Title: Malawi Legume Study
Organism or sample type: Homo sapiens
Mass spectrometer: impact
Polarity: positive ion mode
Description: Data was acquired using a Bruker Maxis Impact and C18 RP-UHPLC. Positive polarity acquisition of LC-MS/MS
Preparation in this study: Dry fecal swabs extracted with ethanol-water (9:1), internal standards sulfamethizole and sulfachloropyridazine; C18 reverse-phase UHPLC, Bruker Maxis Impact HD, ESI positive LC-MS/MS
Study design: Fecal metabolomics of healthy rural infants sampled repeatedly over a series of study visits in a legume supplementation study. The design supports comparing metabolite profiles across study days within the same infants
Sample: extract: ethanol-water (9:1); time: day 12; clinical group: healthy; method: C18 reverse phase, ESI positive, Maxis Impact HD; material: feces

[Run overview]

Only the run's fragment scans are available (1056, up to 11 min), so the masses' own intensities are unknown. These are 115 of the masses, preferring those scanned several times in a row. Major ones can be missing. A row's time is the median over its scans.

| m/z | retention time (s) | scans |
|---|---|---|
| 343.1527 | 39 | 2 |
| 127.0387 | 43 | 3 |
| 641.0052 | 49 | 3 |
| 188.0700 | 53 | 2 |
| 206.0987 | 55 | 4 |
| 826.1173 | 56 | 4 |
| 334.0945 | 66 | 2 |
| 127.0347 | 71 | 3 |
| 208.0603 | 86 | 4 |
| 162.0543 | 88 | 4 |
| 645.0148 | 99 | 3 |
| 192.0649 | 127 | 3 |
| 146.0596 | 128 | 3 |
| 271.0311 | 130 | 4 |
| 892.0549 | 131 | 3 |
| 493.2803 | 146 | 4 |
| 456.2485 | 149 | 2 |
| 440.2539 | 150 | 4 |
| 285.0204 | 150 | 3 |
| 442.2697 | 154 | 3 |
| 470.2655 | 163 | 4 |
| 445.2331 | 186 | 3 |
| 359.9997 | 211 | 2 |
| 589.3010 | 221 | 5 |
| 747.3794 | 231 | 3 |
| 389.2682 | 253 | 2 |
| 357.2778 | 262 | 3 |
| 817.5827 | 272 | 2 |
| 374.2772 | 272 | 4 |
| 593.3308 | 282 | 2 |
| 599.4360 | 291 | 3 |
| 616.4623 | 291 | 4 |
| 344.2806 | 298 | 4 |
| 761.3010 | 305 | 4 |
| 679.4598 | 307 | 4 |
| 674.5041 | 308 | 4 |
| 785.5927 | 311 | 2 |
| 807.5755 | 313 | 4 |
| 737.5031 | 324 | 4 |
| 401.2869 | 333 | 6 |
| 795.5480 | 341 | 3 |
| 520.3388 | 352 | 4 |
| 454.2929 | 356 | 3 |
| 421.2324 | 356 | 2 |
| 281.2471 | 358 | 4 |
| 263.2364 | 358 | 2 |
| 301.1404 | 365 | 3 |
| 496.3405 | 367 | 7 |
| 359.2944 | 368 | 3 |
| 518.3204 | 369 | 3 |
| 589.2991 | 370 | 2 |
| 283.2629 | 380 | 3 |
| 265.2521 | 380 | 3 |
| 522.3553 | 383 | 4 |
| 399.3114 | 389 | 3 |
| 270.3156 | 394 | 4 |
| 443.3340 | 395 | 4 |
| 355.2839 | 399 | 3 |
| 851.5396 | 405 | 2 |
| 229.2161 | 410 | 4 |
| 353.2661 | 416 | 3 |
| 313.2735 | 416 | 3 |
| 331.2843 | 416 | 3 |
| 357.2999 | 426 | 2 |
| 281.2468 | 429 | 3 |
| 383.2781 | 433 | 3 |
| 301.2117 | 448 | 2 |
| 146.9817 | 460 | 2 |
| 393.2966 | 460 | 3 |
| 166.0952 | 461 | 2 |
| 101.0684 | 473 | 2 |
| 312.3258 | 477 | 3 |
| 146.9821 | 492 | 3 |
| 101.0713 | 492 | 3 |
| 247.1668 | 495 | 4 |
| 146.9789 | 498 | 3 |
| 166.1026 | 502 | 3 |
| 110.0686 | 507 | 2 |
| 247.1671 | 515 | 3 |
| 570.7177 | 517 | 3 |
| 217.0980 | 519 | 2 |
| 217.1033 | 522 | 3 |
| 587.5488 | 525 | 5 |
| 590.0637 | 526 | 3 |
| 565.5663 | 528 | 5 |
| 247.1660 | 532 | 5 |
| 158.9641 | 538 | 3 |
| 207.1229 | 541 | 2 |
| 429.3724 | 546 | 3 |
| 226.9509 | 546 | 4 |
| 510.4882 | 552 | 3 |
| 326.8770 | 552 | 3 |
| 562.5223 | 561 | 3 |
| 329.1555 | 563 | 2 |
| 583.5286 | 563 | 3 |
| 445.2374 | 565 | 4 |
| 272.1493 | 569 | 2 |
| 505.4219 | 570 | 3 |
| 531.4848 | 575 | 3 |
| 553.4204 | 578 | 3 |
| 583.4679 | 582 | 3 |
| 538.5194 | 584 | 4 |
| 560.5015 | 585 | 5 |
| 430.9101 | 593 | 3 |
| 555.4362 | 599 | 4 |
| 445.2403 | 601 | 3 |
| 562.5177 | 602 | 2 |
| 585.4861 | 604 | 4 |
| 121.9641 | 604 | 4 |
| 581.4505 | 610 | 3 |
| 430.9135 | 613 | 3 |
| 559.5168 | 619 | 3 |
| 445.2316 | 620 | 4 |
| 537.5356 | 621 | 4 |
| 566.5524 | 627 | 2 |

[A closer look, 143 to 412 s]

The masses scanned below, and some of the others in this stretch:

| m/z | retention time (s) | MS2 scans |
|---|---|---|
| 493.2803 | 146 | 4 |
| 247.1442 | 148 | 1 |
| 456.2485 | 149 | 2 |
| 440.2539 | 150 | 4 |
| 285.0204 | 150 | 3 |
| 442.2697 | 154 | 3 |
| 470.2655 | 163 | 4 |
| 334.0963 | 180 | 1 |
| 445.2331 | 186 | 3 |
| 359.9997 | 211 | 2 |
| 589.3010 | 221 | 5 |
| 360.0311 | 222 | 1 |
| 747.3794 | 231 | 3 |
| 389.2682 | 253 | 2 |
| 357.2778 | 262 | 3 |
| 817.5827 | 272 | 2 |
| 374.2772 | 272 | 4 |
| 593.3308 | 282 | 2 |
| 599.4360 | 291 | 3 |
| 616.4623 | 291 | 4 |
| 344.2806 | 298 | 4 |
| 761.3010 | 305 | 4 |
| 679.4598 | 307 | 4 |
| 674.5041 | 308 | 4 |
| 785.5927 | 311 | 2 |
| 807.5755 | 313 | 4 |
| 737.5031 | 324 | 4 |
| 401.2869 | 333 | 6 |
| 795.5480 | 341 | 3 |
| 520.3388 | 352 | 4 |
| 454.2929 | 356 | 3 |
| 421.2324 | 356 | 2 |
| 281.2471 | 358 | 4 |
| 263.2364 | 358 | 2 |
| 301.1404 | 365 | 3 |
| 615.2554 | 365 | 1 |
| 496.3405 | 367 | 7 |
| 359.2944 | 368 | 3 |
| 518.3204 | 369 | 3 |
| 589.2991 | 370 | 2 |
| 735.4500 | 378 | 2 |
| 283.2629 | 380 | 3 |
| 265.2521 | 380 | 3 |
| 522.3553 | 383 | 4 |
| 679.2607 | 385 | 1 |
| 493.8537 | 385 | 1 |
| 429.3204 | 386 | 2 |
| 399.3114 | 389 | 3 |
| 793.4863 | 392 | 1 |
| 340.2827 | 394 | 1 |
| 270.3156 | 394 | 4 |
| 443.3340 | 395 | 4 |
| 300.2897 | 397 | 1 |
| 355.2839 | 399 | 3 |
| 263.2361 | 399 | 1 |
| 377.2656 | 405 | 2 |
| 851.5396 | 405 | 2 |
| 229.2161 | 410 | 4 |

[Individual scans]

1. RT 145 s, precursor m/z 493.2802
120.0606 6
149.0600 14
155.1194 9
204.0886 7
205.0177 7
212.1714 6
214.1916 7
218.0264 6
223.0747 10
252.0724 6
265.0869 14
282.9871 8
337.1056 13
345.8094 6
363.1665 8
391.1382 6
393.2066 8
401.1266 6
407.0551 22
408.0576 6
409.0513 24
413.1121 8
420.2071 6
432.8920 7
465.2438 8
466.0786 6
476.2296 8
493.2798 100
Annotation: Composition C28H37N4O4+; not identified further. This scan alone may not settle the call.

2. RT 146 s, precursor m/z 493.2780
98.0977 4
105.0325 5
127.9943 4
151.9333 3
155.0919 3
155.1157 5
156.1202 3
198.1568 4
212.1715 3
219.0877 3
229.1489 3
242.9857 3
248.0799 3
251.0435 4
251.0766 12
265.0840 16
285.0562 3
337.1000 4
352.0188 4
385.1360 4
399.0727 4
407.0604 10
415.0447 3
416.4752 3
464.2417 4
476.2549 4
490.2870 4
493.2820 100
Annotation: Ion formula probably C28H37N4O4+. This scan alone may not settle the call.

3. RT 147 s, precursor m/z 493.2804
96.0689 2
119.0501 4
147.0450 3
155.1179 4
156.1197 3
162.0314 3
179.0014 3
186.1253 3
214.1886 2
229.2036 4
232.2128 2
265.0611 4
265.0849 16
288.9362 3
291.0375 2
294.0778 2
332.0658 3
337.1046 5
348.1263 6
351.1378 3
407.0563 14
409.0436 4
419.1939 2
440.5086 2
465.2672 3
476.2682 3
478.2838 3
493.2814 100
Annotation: Composition C28H37N4O4+; not identified further. This scan alone may not settle the call.

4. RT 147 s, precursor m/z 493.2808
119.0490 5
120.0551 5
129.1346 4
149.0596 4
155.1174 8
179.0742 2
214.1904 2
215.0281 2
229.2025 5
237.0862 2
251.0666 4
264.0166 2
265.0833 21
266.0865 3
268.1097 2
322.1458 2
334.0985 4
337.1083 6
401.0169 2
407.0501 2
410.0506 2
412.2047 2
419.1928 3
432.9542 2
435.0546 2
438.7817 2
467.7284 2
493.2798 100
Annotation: Tentatively O=C1C2c3cc(ccc3OC2c2ccc(O)cc2)C2CC(O)=NCCCN1CCCCNCCCN2 or a related isomer (C28H36N4O4, [M+H]+). This scan alone may not settle the call. Estimated probability 0.51.
Ranked candidates for C28H36N4O4 [M+H]+:
- 0.38 O=C1C2c3cc(ccc3OC2c2ccc(O)cc2)C2CC(O)=NCCCN1CCCCNCCCN2
- 0.11 O=C1CC2NCCCNCCCCN(CCCN1)C(=O)C1c3c(cccc32)OC1c1ccc(O)cc1
- 0.05 O=C1CC2NCCCNCCCCN(CCCN1)C(=O)C=Cc1ccc(O)c(c1)Oc1ccc2cc1
- 0.46 none of these
Peaks:
- 119.0490 = C8H7O+
- 120.0551 = C6H6N3+
- 149.0596 = C9H9O2+
- 155.1174 = C8H15N2O+
- 214.1904 = C11H24N3O+
- 229.2025 = C11H25N4O+
- 237.0862 = C11H13N2O4+
- 322.1458 = C20H20NO3+ loss of C8H17N3O
- 412.2047 = C26H26N3O2+
- 493.2798 = C28H37N4O4+ precursor

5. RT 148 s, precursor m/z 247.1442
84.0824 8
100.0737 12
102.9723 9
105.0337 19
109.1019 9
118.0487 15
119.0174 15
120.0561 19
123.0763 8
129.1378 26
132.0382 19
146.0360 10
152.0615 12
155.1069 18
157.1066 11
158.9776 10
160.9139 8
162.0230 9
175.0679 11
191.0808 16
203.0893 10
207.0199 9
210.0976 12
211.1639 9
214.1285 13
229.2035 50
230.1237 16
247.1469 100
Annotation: Losses from the precursor: C4H8 to 191.0808. By mass alone: 109.1019 C8H13+.

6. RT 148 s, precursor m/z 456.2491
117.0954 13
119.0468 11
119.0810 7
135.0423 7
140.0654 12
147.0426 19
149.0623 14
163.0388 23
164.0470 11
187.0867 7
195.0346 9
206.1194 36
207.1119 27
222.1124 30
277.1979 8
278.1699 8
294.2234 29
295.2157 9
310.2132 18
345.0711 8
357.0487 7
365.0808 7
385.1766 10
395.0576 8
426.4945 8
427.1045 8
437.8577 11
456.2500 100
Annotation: Ion formula probably C25H34N3O5+. Estimated probability 0.88.
Peaks:
- 119.0810 = C4H11N2O2+
- 163.0388 = C9H7O3+
- 187.0867 = C11H11N2O+
- 207.1119 = C11H15N2O2+
- 222.1124 = C12H16NO3+
- 278.1699 = C11H24N3O5+ loss of C14H10
- 294.2234 = C21H28N+ loss of C4H6N2O5
- 295.2157 = C20H27N2+ loss of C5H7NO5
- 310.2132 = C16H28N3O3+ loss of C9H6O2
- 385.1766 = C21H25N2O5+ loss of C4H9N
- 456.2500 = C25H34N3O5+ precursor

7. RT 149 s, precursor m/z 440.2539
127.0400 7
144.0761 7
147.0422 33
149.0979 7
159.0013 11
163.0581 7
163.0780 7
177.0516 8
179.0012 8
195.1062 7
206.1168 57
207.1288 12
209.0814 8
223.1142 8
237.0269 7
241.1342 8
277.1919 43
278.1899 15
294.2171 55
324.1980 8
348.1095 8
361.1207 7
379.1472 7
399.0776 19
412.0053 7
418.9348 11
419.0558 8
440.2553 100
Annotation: Likely formula C25H33N3O4 ([M+H]+, ion C25H34N3O4+). Estimated probability 0.80.
Ranked candidates for C25H33N3O4 [M+H]+:
- 0.16 O=C(C=Cc1ccc(O)cc1)NCCCCNCCCNC(=O)CCc1ccc(O)cc1 (in silico)
- 0.03 O=C(C=Cc1ccc(O)cc1)NCCCNCCCCNC(=O)CCc1ccc(O)cc1 (in silico)
- 0.81 none of these
Peaks:
- 127.0400 = C6H7O3+
- 144.0761 = C5H10N3O2+
- 206.1168 = C12H16NO2+
- 209.0814 = C11H13O4+
- 241.1342 = C15H17N2O+ loss of C10H17NO3
- 277.1919 = C16H25N2O2+ loss of C9H9NO2
- 278.1899 = C20H24N+ loss of C5H10N2O4
- 294.2171 = C16H28N3O2+ loss of C9H6O2
- 324.1980 = C21H26NO2+ loss of C4H8N2O2
- 440.2553 = C25H34N3O4+ precursor

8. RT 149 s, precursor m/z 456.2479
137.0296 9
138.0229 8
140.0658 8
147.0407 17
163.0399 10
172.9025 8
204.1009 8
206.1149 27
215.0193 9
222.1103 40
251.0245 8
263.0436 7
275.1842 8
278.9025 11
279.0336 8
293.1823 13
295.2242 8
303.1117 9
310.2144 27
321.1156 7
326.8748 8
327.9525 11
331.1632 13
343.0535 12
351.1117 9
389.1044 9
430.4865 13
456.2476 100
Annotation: Ion formula probably C25H34N3O5+. This scan alone may not settle the call.

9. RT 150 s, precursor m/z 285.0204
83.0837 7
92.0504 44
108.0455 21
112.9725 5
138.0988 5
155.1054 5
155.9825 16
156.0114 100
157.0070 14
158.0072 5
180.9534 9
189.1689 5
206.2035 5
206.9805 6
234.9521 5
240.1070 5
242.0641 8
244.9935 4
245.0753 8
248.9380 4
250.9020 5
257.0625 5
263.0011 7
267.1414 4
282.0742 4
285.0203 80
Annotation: Tentatively Sulfachloropyridazine, Nc1ccc(S(=O)(=O)Nc2ccc(Cl)nn2)cc1 (C10H9ClN4O2S, [M+H]+). Estimated probability 0.56. Class: Benzene and substituted derivatives.
Ranked candidates for C10H9ClN4O2S [M+H]+:
- 0.56 Sulfachloropyridazine, Nc1ccc(S(=O)(=O)Nc2ccc(Cl)nn2)cc1
- 0.23 Sulfaclozine, Nc1ccc(S(=O)(=O)Nc2cncc(Cl)n2)cc1
- 0.21 none of these
Peaks:
- 92.0504 = C6H6N+ loss of C4H4ClN3O2S
- 108.0455 = C6H6NO+ loss of C4H4ClN3OS
- 156.0114 = C6H6NO2S+ loss of C4H4ClN3
- 157.0070 = C5H5N2O2S+ loss of C5H5ClN2
- 285.0203 = C10H10ClN4O2S+ precursor

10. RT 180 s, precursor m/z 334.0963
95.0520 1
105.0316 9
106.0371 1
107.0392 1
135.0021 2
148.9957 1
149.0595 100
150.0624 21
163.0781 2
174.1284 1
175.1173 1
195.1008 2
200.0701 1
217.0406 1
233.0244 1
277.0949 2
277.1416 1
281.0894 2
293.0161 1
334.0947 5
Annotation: Unassigned.

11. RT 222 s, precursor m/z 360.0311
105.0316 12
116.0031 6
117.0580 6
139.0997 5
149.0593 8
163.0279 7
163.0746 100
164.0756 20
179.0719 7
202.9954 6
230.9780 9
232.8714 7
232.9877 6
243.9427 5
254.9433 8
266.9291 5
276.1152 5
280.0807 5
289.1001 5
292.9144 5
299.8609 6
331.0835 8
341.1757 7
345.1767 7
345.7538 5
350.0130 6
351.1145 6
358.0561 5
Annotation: Tentative formulas, best first: C12H14N3O6S2+, score 0.14.

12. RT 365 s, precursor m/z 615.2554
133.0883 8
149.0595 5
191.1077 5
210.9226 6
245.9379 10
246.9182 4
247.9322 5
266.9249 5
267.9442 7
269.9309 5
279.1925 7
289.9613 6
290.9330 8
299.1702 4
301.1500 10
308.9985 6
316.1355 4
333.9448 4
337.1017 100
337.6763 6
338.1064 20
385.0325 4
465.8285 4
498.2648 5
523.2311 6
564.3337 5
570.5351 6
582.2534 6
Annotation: Ion formula probably C31H39N2O11+. Estimated probability 0.53.
Peaks:
- 149.0595 = C9H9O2+
- 191.1077 = C12H15O2+
- 279.1925 = C12H27N2O5+
- 301.1500 = C11H25O9+
- 316.1355 = C21H18NO2+
- 385.0325 = C17H9N2O9+

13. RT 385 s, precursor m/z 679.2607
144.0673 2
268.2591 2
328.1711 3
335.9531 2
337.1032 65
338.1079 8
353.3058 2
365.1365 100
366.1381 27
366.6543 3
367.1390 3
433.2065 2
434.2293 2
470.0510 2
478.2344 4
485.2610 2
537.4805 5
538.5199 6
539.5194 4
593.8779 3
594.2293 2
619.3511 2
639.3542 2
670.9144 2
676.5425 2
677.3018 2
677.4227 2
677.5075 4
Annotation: Tentative formulas, best first: C33H43O15+, score 0.44.

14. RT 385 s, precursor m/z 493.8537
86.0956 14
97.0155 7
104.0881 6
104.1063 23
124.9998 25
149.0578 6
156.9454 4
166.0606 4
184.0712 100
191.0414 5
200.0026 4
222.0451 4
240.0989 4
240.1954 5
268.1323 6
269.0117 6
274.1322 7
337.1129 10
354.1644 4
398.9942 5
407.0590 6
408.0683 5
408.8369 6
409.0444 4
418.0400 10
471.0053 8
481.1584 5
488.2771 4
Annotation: By mass alone: 104.1063 C5H14NO+, 86.0956 C5H12N+. Commonly read as 104.1063 (choline), though other structures fit.

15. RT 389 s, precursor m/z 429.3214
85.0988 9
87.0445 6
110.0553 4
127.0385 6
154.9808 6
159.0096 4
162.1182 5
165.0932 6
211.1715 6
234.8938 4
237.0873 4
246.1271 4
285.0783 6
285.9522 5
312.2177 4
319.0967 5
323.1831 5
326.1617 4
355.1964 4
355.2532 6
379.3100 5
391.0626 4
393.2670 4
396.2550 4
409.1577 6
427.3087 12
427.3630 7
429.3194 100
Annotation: Ion formula probably C24H45O6+.

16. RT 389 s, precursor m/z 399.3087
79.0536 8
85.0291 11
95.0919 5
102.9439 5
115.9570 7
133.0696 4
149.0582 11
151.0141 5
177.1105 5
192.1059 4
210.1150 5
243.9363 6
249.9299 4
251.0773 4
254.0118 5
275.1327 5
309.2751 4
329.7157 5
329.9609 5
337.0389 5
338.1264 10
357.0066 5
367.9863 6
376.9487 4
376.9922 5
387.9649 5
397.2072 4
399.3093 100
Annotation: Ion formula probably C21H44NaO5+. This ion alone may not settle the call.

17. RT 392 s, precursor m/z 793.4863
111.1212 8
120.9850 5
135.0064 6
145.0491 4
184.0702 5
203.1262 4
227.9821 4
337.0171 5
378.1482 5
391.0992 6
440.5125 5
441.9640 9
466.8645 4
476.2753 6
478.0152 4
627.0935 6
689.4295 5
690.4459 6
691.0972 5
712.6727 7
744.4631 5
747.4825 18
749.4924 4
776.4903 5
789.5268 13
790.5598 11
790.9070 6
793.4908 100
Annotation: Losses from the precursor: CO2 to 749.4924, CH2O2 to 747.4825.

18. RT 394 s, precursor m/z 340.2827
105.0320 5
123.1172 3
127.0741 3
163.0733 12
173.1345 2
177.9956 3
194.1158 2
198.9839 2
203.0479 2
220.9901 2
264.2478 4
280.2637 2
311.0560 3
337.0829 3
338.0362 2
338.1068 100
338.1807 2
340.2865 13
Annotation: Ion formula probably C20H38NO3+. This scan alone may not settle the call. Much of the strong signal is not assigned to this ion.

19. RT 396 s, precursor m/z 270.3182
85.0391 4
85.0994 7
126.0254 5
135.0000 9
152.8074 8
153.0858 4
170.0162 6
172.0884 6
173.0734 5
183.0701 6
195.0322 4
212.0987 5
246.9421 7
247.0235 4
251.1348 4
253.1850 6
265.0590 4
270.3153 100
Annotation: Ion formula probably C18H40N+. This scan alone may not settle the call.

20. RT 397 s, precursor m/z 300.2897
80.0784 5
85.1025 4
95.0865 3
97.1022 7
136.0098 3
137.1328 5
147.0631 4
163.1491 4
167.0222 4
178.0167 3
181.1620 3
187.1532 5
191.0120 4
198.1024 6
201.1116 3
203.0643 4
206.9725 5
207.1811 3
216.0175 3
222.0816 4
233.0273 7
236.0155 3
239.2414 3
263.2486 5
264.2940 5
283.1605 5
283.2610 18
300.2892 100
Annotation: Composition C18H38NO2+; not identified further.

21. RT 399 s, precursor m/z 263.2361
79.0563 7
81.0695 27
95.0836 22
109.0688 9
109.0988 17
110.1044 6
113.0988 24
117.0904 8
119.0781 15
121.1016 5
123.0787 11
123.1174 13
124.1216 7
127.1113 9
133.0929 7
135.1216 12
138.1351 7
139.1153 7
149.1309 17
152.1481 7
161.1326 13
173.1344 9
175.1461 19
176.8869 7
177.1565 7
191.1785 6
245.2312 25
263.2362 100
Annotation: Composition C18H31O+; not identified further. Possibly formed in the source.

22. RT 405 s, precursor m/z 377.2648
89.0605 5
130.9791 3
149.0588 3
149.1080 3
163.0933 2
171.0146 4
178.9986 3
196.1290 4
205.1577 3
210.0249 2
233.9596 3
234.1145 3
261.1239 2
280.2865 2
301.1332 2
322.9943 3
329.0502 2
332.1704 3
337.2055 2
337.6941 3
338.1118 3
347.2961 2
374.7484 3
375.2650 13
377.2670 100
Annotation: Ion formula probably C21H38NaO4+. This scan alone may not settle the call.

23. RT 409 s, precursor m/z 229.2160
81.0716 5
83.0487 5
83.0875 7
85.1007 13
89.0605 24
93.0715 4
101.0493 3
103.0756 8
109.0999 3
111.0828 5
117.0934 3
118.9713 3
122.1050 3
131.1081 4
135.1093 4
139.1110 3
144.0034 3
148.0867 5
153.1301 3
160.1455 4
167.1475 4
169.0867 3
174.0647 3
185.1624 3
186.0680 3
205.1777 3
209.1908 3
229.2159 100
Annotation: Composition C14H29O2+; not identified further.

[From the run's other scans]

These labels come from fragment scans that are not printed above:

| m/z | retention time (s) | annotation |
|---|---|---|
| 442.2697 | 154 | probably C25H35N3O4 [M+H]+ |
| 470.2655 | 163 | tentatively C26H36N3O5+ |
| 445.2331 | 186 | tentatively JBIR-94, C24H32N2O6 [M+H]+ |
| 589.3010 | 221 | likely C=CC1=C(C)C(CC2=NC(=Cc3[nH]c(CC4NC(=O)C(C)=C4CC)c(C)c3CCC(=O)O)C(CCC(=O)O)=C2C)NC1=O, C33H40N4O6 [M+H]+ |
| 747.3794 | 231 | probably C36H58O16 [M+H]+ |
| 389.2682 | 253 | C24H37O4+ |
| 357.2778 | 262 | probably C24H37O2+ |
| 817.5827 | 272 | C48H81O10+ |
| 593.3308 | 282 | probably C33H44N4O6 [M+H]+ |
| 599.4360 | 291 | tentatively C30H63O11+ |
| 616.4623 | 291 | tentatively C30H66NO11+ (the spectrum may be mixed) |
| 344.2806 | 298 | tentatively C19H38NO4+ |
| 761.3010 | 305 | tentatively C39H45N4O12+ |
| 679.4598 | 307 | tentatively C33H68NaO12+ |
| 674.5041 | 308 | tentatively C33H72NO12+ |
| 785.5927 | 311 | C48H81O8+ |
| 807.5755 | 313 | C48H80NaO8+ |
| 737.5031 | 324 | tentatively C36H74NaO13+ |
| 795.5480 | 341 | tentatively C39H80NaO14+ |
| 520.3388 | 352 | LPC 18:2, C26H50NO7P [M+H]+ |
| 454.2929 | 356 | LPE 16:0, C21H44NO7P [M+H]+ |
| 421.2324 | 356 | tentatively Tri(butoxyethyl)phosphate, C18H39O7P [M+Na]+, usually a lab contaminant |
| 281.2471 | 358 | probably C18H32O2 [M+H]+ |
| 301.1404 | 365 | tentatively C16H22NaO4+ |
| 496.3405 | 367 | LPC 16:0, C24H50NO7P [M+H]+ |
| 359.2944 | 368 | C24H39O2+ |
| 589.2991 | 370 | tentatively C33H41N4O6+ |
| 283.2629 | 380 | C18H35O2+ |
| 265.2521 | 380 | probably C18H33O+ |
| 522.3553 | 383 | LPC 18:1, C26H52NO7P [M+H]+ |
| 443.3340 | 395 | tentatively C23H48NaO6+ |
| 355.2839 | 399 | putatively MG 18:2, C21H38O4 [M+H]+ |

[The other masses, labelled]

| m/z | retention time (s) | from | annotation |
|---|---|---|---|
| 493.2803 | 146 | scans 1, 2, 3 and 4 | tentatively O=C1C2c3cc(ccc3OC2c2ccc(O)cc2)C2CC(O)=NCCCN1CCCCNCCCN2 or an isomer, C28H36N4O4 [M+H]+ |
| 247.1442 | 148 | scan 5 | unknown |
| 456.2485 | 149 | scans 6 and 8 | tentatively C25H34N3O5+ |
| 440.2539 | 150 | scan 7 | probably C25H33N3O4 [M+H]+ |
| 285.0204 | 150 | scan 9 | tentatively Sulfachloropyridazine, C10H9ClN4O2S [M+H]+, often an added standard |
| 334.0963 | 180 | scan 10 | unknown |
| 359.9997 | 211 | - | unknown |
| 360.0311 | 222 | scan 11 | unknown |
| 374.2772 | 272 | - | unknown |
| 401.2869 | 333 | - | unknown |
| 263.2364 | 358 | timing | probably [M+H-H2O]+ of the molecule that gives 281.2471 (C18H32O2) |
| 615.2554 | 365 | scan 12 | tentatively C31H39N2O11+ |
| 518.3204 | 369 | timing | probably [M+Na]+ of the molecule that gives 496.3405 (LPC 16:0) |
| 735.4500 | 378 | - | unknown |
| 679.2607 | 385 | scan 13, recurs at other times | unknown (perhaps background, or a peak's tail) |
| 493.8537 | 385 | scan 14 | unknown |
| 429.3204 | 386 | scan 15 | tentatively C24H45O6+ |
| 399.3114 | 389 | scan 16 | tentatively C21H44NaO5+ |
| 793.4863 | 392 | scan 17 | unknown |
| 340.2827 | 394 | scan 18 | tentatively C20H38NO3+ (the spectrum may be mixed) |
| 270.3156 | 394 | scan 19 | tentatively C18H40N+ |
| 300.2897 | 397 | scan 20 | probably C18H38NO2+ |
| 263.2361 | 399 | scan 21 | probably C18H31O+ |
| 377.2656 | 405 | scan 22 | tentatively C21H38NaO4+ |
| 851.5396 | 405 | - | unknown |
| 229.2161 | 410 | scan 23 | probably C14H29O2+ |

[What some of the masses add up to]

- At 358 s, 2 masses probably come from one molecule, C18H32O2: 281.2471 [M+H]+ and 263.2364 [M+H-H2O]+.
- At 367 s, 2 masses probably come from one molecule, LPC 16:0 (C24H50NO7P): 496.3405 [M+H]+ and 518.3204 [M+Na]+.